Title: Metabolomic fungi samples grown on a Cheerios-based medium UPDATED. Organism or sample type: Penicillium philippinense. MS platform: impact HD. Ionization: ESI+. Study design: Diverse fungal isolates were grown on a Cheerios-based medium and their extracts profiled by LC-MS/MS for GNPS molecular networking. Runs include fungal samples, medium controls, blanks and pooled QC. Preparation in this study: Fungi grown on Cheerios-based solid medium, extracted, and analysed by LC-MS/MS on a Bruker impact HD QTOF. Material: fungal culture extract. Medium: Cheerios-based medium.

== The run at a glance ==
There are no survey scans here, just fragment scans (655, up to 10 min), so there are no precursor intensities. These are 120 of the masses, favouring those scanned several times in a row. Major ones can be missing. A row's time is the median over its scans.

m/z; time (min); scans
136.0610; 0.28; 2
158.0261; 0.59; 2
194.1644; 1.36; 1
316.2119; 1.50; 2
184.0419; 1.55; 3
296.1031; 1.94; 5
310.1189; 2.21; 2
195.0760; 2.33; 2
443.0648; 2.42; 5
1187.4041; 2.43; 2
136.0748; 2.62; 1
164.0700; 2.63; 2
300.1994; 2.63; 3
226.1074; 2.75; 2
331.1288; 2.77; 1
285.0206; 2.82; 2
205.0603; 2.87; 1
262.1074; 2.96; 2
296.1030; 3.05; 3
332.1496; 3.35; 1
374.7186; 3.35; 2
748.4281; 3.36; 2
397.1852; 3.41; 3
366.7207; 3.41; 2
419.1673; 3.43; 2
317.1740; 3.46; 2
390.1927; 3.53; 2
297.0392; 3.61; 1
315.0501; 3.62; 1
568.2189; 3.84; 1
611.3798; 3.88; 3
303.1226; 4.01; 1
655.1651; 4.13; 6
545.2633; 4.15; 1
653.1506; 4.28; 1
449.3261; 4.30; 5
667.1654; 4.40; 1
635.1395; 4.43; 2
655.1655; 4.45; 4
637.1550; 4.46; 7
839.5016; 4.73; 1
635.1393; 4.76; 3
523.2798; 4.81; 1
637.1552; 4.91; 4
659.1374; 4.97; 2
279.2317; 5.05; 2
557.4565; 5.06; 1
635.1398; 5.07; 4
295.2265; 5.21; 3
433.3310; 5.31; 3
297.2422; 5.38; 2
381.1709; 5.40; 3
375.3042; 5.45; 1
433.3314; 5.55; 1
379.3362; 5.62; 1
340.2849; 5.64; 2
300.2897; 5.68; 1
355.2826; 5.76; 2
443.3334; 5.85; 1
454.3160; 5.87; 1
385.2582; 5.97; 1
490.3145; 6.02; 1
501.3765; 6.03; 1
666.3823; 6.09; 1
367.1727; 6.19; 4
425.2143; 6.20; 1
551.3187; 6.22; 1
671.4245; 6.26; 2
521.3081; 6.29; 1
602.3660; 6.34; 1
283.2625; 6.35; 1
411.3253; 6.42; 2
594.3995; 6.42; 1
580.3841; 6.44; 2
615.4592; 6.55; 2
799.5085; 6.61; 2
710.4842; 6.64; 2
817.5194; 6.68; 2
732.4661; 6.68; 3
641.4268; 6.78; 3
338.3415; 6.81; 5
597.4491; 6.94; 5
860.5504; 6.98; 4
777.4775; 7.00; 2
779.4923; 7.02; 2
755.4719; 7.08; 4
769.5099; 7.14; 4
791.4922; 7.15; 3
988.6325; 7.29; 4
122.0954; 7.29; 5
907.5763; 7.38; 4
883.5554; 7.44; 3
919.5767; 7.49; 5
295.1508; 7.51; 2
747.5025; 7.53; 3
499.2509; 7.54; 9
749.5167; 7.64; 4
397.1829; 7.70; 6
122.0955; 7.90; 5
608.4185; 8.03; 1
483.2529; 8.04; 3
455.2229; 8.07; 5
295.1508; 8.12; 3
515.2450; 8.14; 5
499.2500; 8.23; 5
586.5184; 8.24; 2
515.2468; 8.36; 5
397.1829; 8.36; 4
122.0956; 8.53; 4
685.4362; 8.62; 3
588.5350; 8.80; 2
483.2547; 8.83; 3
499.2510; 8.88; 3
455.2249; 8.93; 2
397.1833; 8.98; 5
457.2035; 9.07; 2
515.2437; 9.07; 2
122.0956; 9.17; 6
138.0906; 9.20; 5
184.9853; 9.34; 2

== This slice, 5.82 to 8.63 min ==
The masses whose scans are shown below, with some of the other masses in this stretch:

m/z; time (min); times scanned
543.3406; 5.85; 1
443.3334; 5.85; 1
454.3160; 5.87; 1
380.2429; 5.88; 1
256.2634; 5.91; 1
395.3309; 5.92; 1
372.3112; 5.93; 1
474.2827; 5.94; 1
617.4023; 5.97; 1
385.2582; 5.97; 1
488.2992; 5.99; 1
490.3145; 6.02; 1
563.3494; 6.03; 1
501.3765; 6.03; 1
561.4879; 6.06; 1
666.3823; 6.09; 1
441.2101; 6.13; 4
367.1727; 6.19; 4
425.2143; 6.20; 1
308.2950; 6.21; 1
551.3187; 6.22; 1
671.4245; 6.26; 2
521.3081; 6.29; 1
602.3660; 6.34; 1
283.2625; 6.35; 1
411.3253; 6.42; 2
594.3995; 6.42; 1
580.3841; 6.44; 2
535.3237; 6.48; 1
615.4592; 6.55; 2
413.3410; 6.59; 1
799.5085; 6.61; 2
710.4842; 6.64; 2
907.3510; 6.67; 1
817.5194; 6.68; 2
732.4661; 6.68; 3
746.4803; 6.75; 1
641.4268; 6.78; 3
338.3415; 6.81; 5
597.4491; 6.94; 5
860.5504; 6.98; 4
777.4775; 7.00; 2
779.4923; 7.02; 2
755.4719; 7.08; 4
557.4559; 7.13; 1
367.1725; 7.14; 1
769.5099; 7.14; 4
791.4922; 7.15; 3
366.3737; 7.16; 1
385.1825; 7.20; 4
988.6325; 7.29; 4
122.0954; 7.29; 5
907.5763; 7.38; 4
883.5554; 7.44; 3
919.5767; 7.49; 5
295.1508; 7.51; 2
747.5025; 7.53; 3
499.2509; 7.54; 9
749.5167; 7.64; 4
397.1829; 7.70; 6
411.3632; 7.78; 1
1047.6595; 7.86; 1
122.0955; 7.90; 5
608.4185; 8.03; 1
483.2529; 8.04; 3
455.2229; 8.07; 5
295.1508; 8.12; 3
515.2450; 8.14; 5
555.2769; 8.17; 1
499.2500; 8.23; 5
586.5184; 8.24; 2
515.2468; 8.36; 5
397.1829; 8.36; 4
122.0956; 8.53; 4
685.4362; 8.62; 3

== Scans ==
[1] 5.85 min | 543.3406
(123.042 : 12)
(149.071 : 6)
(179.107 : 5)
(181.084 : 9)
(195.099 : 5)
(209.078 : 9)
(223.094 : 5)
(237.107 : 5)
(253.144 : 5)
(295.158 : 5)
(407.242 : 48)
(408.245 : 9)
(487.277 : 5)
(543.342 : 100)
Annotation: Mass differences fit C4H8 to 487.277.

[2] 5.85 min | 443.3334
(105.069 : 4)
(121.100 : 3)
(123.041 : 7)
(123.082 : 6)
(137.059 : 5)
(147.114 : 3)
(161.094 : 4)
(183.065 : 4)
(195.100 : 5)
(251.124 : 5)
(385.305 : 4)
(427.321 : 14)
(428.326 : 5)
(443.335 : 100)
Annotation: Low-mass fragments fit 121.100 C9H13+, 105.069 C8H9+.

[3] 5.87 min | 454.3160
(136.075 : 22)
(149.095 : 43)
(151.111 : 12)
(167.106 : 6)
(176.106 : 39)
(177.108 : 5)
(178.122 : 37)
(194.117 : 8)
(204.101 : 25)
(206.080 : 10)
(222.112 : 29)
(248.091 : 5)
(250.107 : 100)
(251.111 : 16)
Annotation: Ion formula probably C25H44NO6+. This ion alone may not settle the call.
Annotated peaks: m/z 136.075 C8H10NO+ | m/z 149.095 C10H13O+ | m/z 151.111 C10H15O+ | m/z 167.106 C10H15O2+ | m/z 176.106 C11H14NO+ | m/z 178.122 C11H16NO+ | m/z 194.117 C11H16NO2+ | m/z 204.101 C12H14NO2+ | m/z 206.080 C11H12NO3+ | m/z 222.112 C12H16NO3+ | m/z 248.091 C13H14NO4+

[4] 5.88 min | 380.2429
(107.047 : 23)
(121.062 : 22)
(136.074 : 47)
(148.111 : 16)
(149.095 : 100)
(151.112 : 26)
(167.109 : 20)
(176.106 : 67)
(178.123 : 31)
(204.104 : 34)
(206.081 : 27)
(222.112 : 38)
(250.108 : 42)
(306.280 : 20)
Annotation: Low-mass fragments fit 151.112 C10H15O+, 149.095 C10H13O+, 148.111 C10H14N+.

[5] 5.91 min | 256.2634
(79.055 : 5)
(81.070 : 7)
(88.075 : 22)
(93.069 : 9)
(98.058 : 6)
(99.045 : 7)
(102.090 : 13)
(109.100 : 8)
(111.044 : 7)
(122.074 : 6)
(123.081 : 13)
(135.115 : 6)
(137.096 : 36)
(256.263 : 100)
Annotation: Ion formula C16H34NO+; adduct and structure open. This scan alone may not settle the call.

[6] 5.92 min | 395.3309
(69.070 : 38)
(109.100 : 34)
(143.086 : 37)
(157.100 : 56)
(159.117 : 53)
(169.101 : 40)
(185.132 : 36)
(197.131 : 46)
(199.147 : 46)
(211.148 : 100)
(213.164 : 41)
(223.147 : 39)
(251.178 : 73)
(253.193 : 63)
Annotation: Ion formula C28H43O+; adduct and structure open.
Annotated peaks: m/z 69.070 C5H9+ | m/z 109.100 C8H13+ | m/z 157.100 C12H13+ | m/z 159.117 C12H15+ | m/z 169.101 C13H13+ | m/z 185.132 C14H17+ | m/z 197.131 C15H17+ | m/z 199.147 C15H19+ | m/z 213.164 C16H21+ | m/z 223.147 C17H19+ | m/z 251.178 C19H23+ | m/z 253.193 C19H25+
Structure candidates, most likely first: Cerevisterol, CC(C)C(C)C=CC(C)C1CCC2C3=CC(O)C4(O)CC(O)CCC4(C)C3CCC21C as [M+H-2H2O]+ (20%) | ergosta-5,7,22,24(28)-tetraen-3beta-ol, C=C(C=CC(C)C1CCC2C3=CC=C4CC(O)CCC4(C)C3CCC21C)C(C)C as [M+H]+ (14%) | 2beta,3beta,12alpha-trihydroxyergosta-7,22-diene, CC(C)C(C)C=CC(C)C1CCC2C3=CCC4CC(O)C(O)CC4(C)C3CC(O)C21C as [M+H-2H2O]+ (6%) | none of these (60%)

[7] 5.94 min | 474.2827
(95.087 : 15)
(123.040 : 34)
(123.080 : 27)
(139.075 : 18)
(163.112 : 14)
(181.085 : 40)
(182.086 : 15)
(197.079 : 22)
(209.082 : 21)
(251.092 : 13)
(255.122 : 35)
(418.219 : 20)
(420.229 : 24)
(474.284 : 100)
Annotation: Mass differences fit C4H8 to 418.219. Low-mass fragments fit 163.112 C11H15O+, 139.075 C8H11O2+, 123.080 C8H11O+.

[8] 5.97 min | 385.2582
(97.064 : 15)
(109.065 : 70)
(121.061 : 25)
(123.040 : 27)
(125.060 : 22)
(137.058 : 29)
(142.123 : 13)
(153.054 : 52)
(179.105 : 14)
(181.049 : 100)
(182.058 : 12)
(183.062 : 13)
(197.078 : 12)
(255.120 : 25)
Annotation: C21H37O6+; most likely C21H36O6 as [M+H]+. No structure assigned.
Annotated peaks: m/z 97.064 C6H9O+ | m/z 109.065 C7H9O+ | m/z 125.060 C7H9O2+ | m/z 137.058 C8H9O2+ | m/z 153.054 C8H9O3+ | m/z 179.105 C11H15O2+ | m/z 181.049 C9H9O4+ | m/z 255.120 C13H19O5+
Structure candidates for C21H36O6 [M+H]+, most likely first: tributyl cyclohexane-1,2,3-tricarboxylate, CCCCOC(=O)C1CCCC(C(=O)OCCCC)C1C(=O)OCCCC (11%) | tributyl cyclohexane-1,2,4-tricarboxylate, CCCCOC(=O)C1CCC(C(=O)OCCCC)C(C(=O)OCCCC)C1 (7%) | tributyl cyclohexane-1,3,5-tricarboxylate, CCCCOC(=O)C1CC(C(=O)OCCCC)CC(C(=O)OCCCC)C1 (4%) | tris(2-methylpropyl) cyclohexane-1,2,3-tricarboxylate, CC(C)COC(=O)C1CCCC(C(=O)OCC(C)C)C1C(=O)OCC(C)C (3%) | none of these (75%)

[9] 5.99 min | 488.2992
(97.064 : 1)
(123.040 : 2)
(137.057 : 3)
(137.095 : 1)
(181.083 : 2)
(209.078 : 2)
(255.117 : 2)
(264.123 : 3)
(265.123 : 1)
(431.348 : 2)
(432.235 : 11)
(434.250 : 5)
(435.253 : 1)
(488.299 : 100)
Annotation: Mass differences fit C4H8 to 432.235.

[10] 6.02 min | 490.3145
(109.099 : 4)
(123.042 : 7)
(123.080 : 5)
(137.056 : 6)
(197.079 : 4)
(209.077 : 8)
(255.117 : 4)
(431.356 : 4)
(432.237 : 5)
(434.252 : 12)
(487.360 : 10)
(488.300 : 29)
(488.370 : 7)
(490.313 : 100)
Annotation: Low-mass fragments fit 123.080 C8H11O+.

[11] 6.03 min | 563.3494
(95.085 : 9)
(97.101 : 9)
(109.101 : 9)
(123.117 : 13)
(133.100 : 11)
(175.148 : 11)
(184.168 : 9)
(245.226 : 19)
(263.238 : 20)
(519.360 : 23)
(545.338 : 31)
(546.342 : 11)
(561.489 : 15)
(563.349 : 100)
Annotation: Mass differences fit H2O to 545.338. Low-mass fragments fit 133.100 C10H13+, 123.117 C9H15+, 109.101 C8H13+, 97.101 C7H13+, 95.085 C7H11+.

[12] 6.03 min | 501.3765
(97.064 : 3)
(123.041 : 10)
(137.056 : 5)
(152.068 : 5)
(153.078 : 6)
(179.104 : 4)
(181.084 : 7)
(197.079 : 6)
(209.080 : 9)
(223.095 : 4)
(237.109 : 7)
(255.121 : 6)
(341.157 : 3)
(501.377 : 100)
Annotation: Low-mass fragments fit 97.064 C6H9O+.

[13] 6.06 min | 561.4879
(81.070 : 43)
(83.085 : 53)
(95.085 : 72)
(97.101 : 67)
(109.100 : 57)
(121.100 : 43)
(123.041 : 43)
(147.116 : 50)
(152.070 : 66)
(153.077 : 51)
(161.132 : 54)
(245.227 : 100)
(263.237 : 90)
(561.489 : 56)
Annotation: Low-mass fragments fit 161.132 C12H17+, 152.070 C8H10NO2+, 147.116 C11H15+, 121.100 C9H13+, 109.100 C8H13+, 97.101 C7H13+, 95.085 C7H11+, 83.085 C6H11+, 81.070 C6H9+.

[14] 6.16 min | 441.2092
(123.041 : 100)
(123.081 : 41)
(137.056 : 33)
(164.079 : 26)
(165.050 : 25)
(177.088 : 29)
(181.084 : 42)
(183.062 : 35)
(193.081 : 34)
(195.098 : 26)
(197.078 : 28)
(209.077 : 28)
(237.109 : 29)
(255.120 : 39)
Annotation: C20H34NaO9+; most likely C20H34O9 as [M+Na]+. No structure assigned. This scan alone may not settle the call.
Annotated peaks: m/z 137.056 C6H10NaO2+ | m/z 177.088 C9H14NaO2+ | m/z 181.084 C10H13O3+ | m/z 183.062 C7H12NaO4+ | m/z 193.081 C9H14NaO3+ | m/z 195.098 C9H16NaO3+ | m/z 197.078 C8H14NaO4+ | m/z 209.077 C9H14NaO4+ | m/z 237.109 C11H18NaO4+ | m/z 255.120 C13H19O5+

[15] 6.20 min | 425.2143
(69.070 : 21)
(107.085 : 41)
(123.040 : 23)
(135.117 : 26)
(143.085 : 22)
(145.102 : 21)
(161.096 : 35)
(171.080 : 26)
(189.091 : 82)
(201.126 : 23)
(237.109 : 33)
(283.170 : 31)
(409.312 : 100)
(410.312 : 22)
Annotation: Ion formula probably C20H34NaO8+. This scan alone may not settle the call.
Annotated peaks: m/z 69.070 C5H9+ | m/z 107.085 C8H11+ | m/z 135.117 C10H15+ | m/z 143.085 C11H11+ | m/z 161.096 C11H13O+ | m/z 171.080 C12H11O+ | m/z 189.091 C12H13O2+ | m/z 201.126 C14H17O+ | m/z 237.109 C11H18NaO4+

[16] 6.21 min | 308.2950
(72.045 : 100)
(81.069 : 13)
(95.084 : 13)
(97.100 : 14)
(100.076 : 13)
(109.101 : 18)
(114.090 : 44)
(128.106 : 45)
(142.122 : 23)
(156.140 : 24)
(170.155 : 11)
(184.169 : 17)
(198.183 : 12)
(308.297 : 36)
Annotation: A weak lead: FA 18:2 amide of dimethylamine, C20H37NO, [M+H]+.
Annotated peaks: m/z 72.045 C3H6NO+ | m/z 81.069 C6H9+ | m/z 97.100 C7H13+ | m/z 109.101 C8H13+ | m/z 114.090 C6H12NO+ | m/z 128.106 C7H14NO+ | m/z 142.122 C8H16NO+ | m/z 184.169 C11H22NO+ | m/z 198.183 C12H24NO+ | m/z 308.297 C20H38NO+ (precursor)

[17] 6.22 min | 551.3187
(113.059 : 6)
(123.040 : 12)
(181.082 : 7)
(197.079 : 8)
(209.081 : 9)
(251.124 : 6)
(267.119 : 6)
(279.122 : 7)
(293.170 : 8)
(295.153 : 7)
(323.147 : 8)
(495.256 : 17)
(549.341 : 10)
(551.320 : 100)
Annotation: Unknown.

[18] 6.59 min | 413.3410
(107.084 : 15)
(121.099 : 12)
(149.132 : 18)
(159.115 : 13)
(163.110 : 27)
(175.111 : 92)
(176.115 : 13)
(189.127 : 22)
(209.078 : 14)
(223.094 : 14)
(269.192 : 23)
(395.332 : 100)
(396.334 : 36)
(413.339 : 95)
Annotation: C28H45O2+; most likely C28H44O2 as [M+H]+. No structure assigned. Likely class: Steroids and steroid derivatives.
Annotated peaks: m/z 107.084 C8H11+ | m/z 149.132 C11H17+ | m/z 159.115 C12H15+ | m/z 163.110 C11H15O+ | m/z 175.111 C12H15O+ | m/z 189.127 C13H17O+ | m/z 413.339 C28H45O2+ (precursor)

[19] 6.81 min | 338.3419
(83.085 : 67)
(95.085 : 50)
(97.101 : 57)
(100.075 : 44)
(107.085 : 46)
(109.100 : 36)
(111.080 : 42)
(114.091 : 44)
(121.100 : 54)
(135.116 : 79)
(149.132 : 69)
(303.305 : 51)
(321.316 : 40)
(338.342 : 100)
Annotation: Ion formula C22H44NO+; adduct and structure open.
Annotated peaks: m/z 83.085 C6H11+ | m/z 95.085 C7H11+ | m/z 97.101 C7H13+ | m/z 100.075 C5H10NO+ | m/z 107.085 C8H11+ | m/z 109.100 C8H13+ | m/z 111.080 C7H11O+ | m/z 114.091 C6H12NO+ | m/z 121.100 C9H13+ | m/z 135.116 C10H15+ | m/z 149.132 C11H17+ | m/z 338.342 C22H44NO+ (precursor)

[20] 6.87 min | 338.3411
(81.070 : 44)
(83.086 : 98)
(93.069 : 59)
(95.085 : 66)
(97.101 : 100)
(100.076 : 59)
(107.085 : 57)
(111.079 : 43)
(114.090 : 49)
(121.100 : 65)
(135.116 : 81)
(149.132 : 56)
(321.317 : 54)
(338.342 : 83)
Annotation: Ion formula C22H44NO+; adduct and structure open.
Annotated peaks: m/z 81.070 C6H9+ | m/z 83.086 C6H11+ | m/z 93.069 C7H9+ | m/z 95.085 C7H11+ | m/z 97.101 C7H13+ | m/z 100.076 C5H10NO+ | m/z 107.085 C8H11+ | m/z 111.079 C7H11O+ | m/z 114.090 C6H12NO+ | m/z 121.100 C9H13+ | m/z 135.116 C10H15+ | m/z 149.132 C11H17+ | m/z 338.342 C22H44NO+ (precursor)

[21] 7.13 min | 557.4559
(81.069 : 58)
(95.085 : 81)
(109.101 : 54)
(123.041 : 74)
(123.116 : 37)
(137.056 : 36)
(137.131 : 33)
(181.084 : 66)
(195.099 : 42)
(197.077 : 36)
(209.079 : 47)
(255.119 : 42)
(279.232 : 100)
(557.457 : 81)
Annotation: The ion at 279.232 would be the monomer if this is a proton-bound dimer. Low-mass fragments fit 137.131 C10H17+, 123.116 C9H15+, 109.101 C8H13+, 95.085 C7H11+, 81.069 C6H9+.

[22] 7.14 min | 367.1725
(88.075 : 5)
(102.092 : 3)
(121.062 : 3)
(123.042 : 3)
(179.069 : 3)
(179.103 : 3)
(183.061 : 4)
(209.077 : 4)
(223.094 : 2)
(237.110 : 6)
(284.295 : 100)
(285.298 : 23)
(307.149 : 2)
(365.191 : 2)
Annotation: Ion formula probably C17H28NaO7+. The call may need more than this one scan. Much of the strong signal is not assigned to this ion.

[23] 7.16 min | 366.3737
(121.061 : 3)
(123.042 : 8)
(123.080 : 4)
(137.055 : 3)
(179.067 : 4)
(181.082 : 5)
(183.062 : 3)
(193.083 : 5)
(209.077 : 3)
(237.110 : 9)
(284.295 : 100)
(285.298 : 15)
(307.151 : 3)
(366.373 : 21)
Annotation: Ion formula probably C24H48NO+.
Annotated peaks: m/z 284.295 C18H38NO+ (loss of C6H10) | m/z 366.373 C24H48NO+ (precursor)
Structure candidates for C24H47NO [M+H]+, most likely first: N-cyclohexyloctadecanamide, CCCCCCCCCCCCCCCCCC(=O)NC1CCCCC1 (35%) | none of these (65%)

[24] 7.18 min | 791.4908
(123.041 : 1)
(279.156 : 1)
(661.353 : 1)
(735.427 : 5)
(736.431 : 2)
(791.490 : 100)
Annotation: Ion formula probably C42H72NaO12+. This scan alone may not settle the call.
Annotated peaks: m/z 279.156 C14H24NaO4+ | m/z 661.353 C34H54NaO11+ | m/z 735.427 C38H64NaO12+ (loss of C4H8) | m/z 791.490 C42H72NaO12+ (precursor)

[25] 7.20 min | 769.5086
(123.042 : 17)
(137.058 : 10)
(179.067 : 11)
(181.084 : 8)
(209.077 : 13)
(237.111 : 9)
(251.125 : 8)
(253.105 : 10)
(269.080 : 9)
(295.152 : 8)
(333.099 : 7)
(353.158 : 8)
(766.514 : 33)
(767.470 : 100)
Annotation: Ion formula probably C42H73O12+. This ion alone may not settle the call. Much of the strong signal is not assigned to this ion.

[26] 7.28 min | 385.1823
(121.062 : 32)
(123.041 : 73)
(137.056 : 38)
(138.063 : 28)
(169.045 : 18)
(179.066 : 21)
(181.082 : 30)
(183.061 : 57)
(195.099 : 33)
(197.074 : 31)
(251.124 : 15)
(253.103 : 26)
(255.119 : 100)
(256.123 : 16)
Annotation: Ion formula probably C17H30NaO8+.
Annotated peaks: m/z 121.062 C6H10NaO+ | m/z 137.056 C6H10NaO2+ | m/z 179.066 C8H12NaO3+ | m/z 181.082 C8H14NaO3+ | m/z 183.061 C7H12NaO4+ | m/z 251.124 C12H20NaO4+ | m/z 253.103 C11H18NaO5+ | m/z 255.119 C11H20NaO5+

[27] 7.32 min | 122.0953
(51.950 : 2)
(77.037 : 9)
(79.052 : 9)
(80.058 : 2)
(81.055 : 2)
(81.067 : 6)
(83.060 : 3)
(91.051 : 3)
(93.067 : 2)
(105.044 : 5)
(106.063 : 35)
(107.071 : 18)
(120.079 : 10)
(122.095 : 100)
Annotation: Mass differences fit C2H7N to 77.037. Low-mass fragments fit 77.037 C6H5+.

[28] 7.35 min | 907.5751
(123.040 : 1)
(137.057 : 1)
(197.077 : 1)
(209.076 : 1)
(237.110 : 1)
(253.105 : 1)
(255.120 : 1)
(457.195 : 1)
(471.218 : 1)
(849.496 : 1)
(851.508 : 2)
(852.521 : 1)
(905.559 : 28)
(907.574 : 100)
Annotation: Ion formula probably C48H84NaO14+. This scan alone may not settle the call.

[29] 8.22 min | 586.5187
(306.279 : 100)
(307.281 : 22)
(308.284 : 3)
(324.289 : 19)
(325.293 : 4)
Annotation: C38H68NO3+; most likely C38H67NO3 as [M+H]+. No structure assigned.
Annotated peaks: m/z 306.279 C20H36NO+ | m/z 324.289 C20H38NO2+
Structure candidates for C38H67NO3 [M+H]+, most likely first: CCCCCC=CCC=CCCCCCCCC(=O)NCCOC(=O)CCCCCCCC=CCC=CCCCCC (in silico) (18%) | CCCCCC=CCC=CCCCCCCCC(=O)N(CCO)C(=O)CCCCCCCC=CCC=CCCCCC (4%) | none of these (78%)

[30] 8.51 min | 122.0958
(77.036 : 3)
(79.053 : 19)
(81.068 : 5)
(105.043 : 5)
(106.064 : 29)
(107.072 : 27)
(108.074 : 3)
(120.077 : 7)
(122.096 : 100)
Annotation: C8H12N+; most likely C8H11N as [M+H]+. No structure assigned.
Annotated peaks: m/z 79.053 C6H7+ (loss of C2H5N) | m/z 106.064 C7H8N+ (loss of CH4) | m/z 107.072 C7H9N+• | m/z 122.096 C8H12N+ (precursor)
Structure candidates for C8H11N [M+H]+, most likely first: 2,4,6-Trimethylpyridine, Cc1cc(C)nc(C)c1 (21%) | 3,5-Xylidine, Cc1cc(C)cc(N)c1 (4%) | 2,3-Xylidine, Cc1cccc(N)c1C (3%) | 2,4-Dimethylaniline, Cc1ccc(N)c(C)c1 (3%) | none of these (69%)

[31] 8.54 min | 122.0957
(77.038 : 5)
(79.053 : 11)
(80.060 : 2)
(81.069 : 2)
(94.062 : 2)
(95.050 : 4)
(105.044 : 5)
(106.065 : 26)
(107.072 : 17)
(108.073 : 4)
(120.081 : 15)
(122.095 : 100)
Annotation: Level 3: related to the [M+H]+ ion of 3,5-Dimethylpyridine, Cc1cncc(C)c1, with +CH2 (+14.0157 Da). Ion C8H12N+, neutral C8H11N. Likely change: one more CH2 (methylated form or homolog). The formula is firmer than the structure.
Annotated peaks: m/z 77.038 C6H5+ (loss of C2H7N) | m/z 79.053 C6H7+ (loss of C2H5N) | m/z 81.069 C6H9+ (loss of C2H3N) | m/z 106.065 C7H8N+ (loss of CH4) | m/z 107.072 C7H9N+• | m/z 122.095 C8H12N+ (precursor)

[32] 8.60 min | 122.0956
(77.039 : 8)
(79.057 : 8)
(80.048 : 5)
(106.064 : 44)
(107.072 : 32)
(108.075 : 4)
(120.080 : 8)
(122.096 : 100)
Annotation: C8H12N+; most likely C8H11N as [M+H]+. No structure assigned.
Annotated peaks: m/z 77.039 C6H5+ (loss of C2H7N) | m/z 106.064 C7H8N+ (loss of CH4) | m/z 107.072 C7H9N+• | m/z 122.096 C8H12N+ (precursor)
Structure candidates for C8H11N [M+H]+, most likely first: 2,4,6-Trimethylpyridine, Cc1cc(C)nc(C)c1 (21%) | 3,5-Xylidine, Cc1cc(C)cc(N)c1 (4%) | 2,3-Xylidine, Cc1cccc(N)c1C (3%) | 2,4-Dimethylaniline, Cc1ccc(N)c(C)c1 (3%) | none of these (69%)

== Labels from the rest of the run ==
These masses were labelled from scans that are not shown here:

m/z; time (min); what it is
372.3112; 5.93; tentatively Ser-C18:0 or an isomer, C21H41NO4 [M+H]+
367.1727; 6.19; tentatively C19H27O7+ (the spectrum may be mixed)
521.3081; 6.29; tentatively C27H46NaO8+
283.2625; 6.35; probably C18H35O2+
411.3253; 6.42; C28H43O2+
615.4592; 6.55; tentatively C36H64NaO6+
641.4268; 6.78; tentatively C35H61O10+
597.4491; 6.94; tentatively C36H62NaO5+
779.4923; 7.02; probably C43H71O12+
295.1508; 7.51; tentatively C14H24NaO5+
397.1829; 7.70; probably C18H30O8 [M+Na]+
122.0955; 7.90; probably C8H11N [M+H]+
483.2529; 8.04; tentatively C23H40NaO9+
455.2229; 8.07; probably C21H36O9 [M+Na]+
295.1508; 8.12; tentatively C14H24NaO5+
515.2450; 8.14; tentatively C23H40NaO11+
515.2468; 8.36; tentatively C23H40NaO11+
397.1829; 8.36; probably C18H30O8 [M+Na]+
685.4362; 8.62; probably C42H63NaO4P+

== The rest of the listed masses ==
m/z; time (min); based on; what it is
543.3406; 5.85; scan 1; unlabelled
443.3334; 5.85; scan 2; unlabelled
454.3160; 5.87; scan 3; tentatively C25H44NO6+
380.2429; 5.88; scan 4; unlabelled
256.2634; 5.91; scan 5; probably C16H34NO+
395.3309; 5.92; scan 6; C28H43O+
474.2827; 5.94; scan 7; unlabelled
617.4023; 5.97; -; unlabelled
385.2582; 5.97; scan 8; probably C21H36O6 [M+H]+
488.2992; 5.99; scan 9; unlabelled
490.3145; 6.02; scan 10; unlabelled
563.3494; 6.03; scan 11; unlabelled
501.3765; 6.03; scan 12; unlabelled
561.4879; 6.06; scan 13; unlabelled
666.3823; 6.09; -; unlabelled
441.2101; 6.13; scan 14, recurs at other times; probably C20H34O9 [M+Na]+ (perhaps background, or a peak's tail)
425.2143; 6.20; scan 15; tentatively C20H34NaO8+
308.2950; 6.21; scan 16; tentatively FA 18:2 amide of dimethylamine, C20H37NO [M+H]+
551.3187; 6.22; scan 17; unlabelled
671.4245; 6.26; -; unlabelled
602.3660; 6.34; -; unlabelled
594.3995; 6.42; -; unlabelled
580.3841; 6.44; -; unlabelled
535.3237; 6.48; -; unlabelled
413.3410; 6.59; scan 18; probably C28H44O2 [M+H]+
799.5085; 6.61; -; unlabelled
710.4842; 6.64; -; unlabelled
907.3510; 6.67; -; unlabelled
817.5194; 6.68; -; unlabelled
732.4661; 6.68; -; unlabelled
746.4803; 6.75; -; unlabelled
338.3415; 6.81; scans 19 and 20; C22H44NO+
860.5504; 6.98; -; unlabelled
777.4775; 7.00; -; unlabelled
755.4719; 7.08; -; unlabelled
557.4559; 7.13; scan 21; unlabelled
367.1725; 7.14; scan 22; tentatively C17H28NaO7+ (the spectrum may be mixed)
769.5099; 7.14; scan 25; tentatively C42H73O12+ (the spectrum may be mixed)
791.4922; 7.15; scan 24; tentatively C42H72NaO12+
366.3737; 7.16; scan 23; tentatively C24H48NO+
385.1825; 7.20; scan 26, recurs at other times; tentatively C17H30NaO8+ (perhaps background, or a peak's tail)
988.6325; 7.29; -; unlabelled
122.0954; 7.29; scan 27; unlabelled
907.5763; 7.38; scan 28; tentatively C48H84NaO14+
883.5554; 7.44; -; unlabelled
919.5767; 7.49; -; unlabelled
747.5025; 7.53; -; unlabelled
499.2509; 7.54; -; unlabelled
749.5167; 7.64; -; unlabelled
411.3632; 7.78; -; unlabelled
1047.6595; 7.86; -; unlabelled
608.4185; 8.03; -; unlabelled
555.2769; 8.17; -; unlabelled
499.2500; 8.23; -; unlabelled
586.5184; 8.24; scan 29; probably C38H67NO3 [M+H]+
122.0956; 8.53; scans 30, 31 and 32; probably C8H11N [M+H]+